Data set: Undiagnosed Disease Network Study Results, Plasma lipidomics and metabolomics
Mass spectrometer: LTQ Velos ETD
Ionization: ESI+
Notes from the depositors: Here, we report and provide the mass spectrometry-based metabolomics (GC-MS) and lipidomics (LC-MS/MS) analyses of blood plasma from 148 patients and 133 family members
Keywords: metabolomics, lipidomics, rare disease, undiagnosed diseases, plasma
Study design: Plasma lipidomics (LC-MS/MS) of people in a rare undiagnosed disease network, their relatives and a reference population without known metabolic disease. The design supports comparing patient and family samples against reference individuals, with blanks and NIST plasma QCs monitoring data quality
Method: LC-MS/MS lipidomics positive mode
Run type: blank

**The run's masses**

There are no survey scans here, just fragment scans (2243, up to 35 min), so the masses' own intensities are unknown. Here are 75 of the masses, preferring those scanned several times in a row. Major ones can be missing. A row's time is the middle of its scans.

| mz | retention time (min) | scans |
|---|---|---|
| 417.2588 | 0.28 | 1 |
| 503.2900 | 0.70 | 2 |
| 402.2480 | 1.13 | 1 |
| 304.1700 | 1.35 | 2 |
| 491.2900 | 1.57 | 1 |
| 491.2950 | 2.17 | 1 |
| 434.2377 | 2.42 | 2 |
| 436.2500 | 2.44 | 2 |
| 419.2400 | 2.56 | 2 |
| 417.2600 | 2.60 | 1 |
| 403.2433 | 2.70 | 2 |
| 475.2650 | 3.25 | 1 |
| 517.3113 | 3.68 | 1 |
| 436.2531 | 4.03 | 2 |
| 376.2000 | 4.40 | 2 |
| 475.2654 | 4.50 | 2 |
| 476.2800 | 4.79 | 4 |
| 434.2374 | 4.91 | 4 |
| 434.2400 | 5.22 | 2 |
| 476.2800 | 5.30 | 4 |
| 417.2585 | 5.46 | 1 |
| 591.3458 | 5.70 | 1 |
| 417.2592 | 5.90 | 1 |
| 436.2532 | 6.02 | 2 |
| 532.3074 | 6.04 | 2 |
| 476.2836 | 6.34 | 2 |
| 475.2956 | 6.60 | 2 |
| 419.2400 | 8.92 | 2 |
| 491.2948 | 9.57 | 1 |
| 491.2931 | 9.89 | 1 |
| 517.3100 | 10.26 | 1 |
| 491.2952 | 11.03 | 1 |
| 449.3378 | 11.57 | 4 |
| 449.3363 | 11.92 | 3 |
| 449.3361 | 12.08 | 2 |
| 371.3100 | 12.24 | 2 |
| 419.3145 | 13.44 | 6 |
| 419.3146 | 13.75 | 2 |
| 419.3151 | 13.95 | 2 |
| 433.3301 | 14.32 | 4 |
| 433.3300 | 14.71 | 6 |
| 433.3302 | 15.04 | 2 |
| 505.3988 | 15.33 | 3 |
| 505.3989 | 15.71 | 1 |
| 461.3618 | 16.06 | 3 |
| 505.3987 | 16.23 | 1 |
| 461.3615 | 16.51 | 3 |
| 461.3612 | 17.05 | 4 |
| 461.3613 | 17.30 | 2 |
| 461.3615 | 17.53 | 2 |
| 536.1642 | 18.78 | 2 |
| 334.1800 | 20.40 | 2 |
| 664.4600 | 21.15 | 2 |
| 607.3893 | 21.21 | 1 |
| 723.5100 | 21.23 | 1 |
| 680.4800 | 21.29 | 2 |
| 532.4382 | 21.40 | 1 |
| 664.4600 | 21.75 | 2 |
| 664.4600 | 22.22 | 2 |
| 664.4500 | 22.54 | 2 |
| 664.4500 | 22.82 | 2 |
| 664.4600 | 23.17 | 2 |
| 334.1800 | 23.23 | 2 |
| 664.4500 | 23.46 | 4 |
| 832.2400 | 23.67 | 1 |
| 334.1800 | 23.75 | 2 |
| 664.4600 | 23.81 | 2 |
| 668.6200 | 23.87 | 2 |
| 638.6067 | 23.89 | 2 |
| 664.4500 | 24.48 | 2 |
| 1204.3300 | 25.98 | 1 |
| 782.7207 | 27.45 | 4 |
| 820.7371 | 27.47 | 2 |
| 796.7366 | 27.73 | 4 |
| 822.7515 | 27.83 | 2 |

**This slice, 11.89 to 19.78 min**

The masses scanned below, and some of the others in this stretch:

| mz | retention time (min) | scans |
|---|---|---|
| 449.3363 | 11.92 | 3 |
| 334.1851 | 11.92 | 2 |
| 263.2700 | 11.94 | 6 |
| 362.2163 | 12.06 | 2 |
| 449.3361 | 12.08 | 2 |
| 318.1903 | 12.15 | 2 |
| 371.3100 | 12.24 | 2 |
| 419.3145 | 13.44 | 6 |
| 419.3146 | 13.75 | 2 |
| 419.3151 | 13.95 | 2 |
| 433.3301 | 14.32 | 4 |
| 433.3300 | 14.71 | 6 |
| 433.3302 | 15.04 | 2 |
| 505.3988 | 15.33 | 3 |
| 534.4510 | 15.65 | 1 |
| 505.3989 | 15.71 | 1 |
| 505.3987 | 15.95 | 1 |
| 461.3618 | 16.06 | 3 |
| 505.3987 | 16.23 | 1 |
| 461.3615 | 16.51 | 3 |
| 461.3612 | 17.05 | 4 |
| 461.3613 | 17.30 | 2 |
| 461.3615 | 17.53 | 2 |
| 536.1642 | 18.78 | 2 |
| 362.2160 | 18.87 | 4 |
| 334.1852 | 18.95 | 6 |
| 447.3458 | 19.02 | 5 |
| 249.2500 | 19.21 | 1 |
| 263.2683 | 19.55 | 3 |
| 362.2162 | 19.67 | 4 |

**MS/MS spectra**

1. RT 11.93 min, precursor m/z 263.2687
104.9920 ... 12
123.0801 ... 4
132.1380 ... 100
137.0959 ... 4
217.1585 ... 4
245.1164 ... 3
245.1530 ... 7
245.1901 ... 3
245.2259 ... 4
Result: Tentative composition C14H35N2O2+. Estimated probability 0.74.
Assigned peaks:
  132.1380 = C7H18NO+

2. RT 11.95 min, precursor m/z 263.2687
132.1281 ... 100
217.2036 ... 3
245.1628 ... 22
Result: Tentative composition C14H35N2O2+. A better scan would help confirm this. Much of the strong signal is not assigned to this ion.

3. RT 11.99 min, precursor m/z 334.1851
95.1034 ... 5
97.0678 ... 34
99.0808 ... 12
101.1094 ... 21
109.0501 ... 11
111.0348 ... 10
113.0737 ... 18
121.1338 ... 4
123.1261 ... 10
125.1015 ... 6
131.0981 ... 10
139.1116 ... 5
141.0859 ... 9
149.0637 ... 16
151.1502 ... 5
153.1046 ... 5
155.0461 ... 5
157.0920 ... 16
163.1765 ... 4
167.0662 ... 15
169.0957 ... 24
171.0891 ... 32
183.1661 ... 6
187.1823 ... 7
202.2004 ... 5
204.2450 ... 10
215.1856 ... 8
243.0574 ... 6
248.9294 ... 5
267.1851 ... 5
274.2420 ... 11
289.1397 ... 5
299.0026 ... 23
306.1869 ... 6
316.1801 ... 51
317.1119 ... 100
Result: Tentative composition C15H28NO7+. A better scan would help confirm this. Much of the strong signal is not assigned to this ion.

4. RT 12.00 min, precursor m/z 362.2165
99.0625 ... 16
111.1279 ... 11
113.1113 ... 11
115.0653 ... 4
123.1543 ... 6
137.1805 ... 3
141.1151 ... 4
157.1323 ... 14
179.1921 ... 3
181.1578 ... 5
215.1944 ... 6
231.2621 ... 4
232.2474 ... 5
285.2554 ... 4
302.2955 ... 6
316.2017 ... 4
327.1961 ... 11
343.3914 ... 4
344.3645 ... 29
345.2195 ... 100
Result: Tentative composition C17H32NO7+. A better scan would help confirm this.

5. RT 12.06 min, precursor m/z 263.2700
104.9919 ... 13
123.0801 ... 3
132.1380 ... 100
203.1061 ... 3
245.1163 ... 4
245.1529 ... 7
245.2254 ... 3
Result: Tentative composition C14H35N2O2+. Estimated probability 0.74.
Assigned peaks:
  132.1380 = C7H18NO+

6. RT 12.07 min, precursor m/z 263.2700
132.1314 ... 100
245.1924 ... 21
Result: Tentative composition C14H35N2O2+. A better scan would help confirm this. Much of the strong signal is not assigned to this ion.

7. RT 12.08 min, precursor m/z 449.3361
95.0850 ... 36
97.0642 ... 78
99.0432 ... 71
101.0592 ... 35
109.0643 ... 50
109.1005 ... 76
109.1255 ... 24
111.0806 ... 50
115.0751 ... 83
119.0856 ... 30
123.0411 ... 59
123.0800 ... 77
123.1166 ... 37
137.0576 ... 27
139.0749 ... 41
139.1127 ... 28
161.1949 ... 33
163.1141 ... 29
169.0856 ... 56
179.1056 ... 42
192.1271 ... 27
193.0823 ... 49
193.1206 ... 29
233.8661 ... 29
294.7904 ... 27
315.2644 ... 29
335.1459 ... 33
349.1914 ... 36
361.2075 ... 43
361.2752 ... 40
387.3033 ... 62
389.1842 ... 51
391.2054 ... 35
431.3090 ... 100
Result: Tentative composition C26H45N2O4+. A better scan would help confirm this. Estimated probability 0.75.
Assigned peaks:
  95.0850 = C7H11+
  97.0642 = C6H9O+
  99.0432 = C5H7O2+
  101.0592 = C5H9O2+
  109.0643 = C7H9O+
  109.1005 = C8H13+
  111.0806 = C7H11O+
  115.0751 = C6H11O2+
  119.0856 = C9H11+
  123.0800 = C8H11O+
  123.1166 = C9H15+
  139.0749 = C8H11O2+
  139.1127 = C9H15O+
  169.0856 = C9H13O3+
  179.1056 = C11H15O2+
  193.1206 = C12H17O2+
  315.2644 = C17H35N2O3+

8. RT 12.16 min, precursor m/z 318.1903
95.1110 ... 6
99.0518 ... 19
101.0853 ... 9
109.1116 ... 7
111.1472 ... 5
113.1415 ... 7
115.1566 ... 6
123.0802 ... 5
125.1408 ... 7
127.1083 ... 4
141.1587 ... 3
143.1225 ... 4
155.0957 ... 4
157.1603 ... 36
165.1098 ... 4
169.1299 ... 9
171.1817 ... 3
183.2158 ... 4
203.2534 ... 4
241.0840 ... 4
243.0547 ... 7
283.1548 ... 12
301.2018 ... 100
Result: The ion is C15H28NO6+. A better scan would help confirm this. Much of the strong signal is not assigned to this ion.

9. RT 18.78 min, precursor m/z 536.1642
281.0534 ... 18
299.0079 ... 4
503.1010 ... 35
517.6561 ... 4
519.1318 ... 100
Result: Reads as siloxane background ion. A better scan would help confirm this. Estimated probability 0.93.

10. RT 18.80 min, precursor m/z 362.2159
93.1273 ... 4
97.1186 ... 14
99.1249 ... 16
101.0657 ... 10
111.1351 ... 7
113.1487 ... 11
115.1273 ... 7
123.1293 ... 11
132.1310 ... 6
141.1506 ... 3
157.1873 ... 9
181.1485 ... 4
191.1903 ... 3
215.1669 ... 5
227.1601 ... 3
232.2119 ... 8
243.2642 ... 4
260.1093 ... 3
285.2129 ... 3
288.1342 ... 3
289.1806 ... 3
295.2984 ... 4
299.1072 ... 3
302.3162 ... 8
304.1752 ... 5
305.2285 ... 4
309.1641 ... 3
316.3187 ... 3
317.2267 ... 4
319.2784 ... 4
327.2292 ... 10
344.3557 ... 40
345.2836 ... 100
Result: The ion is C17H32NO7+. A better scan would help confirm this.

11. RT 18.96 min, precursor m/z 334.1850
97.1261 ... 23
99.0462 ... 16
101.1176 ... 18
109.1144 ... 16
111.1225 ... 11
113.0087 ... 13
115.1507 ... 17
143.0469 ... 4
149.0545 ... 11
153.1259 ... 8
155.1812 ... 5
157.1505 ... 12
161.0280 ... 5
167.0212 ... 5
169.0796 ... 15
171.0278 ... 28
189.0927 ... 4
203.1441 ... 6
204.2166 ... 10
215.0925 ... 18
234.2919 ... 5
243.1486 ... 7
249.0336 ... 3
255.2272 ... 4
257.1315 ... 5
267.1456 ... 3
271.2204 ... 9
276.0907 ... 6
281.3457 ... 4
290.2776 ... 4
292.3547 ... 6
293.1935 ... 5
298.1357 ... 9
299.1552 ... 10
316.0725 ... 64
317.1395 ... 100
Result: Tentative composition C15H28NO7+. A better scan would help confirm this.

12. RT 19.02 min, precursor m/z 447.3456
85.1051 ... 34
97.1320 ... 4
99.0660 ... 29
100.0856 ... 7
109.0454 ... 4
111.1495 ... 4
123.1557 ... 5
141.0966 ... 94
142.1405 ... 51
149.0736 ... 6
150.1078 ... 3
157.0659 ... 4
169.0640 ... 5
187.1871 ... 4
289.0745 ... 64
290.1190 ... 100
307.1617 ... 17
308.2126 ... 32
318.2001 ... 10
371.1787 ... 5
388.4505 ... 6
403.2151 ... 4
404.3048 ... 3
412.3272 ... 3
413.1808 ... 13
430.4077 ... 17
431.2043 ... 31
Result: Tentative composition C28H47O4+. A better scan would help confirm this. Much of the strong signal is not assigned to this ion.

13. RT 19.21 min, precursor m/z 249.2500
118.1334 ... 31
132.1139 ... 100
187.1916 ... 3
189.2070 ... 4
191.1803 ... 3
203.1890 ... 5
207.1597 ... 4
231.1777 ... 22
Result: No annotation.

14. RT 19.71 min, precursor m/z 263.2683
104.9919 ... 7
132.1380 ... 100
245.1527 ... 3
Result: Tentative composition C14H35N2O2+. Estimated probability 0.74.
Assigned peaks:
  132.1380 = C7H18NO+

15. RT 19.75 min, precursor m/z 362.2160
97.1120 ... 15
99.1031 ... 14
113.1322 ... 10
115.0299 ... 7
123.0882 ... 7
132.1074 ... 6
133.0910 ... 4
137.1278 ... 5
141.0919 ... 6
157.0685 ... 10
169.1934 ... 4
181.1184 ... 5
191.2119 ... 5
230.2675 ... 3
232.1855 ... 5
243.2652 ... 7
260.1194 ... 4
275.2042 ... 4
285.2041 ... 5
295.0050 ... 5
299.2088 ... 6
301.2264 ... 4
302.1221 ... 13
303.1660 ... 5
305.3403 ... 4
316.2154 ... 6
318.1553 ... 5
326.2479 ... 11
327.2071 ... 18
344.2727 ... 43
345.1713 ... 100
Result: The ion is C17H32NO7+. A better scan would help confirm this.

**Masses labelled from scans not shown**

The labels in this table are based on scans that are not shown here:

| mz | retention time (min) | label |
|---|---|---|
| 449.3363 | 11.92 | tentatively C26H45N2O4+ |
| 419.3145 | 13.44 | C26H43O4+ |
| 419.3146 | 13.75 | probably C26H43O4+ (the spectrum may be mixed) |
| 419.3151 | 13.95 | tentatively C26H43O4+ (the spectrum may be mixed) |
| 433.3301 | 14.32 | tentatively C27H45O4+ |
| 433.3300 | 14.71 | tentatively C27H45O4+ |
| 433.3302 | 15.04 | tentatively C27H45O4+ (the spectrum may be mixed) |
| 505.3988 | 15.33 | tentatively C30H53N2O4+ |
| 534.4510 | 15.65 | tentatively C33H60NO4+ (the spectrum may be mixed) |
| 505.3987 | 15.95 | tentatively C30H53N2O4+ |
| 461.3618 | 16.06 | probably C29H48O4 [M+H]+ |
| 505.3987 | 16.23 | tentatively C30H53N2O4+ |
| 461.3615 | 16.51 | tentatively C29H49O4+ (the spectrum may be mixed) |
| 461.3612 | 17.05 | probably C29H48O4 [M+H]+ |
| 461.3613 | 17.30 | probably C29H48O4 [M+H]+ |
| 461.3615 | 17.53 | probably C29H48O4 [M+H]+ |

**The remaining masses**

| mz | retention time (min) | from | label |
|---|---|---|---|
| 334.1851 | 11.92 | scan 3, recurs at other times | tentatively C15H28NO7+ (the spectrum may be mixed) (perhaps background, or a peak's tail) |
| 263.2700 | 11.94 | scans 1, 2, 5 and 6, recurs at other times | tentatively C14H35N2O2+ (perhaps background, or a peak's tail) |
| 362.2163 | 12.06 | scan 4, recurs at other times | tentatively C17H32NO7+ (perhaps background, or a peak's tail) |
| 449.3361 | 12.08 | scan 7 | tentatively C26H45N2O4+ |
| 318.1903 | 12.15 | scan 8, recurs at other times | probably C15H28NO6+ (the spectrum may be mixed) (perhaps background, or a peak's tail) |
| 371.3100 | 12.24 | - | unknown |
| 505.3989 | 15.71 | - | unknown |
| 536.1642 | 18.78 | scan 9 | probably a siloxane background ion |
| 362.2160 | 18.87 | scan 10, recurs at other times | probably C17H32NO7+ (perhaps background, or a peak's tail) |
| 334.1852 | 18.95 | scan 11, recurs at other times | tentatively C15H28NO7+ (perhaps background, or a peak's tail) |
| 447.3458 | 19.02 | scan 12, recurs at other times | tentatively C28H47O4+ (the spectrum may be mixed) (perhaps background, or a peak's tail) |
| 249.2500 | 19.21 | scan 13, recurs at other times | unknown (perhaps background, or a peak's tail) |
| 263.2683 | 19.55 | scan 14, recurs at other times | tentatively C14H35N2O2+ (perhaps background, or a peak's tail) |
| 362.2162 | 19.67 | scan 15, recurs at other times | probably C17H32NO7+ (perhaps background, or a peak's tail) |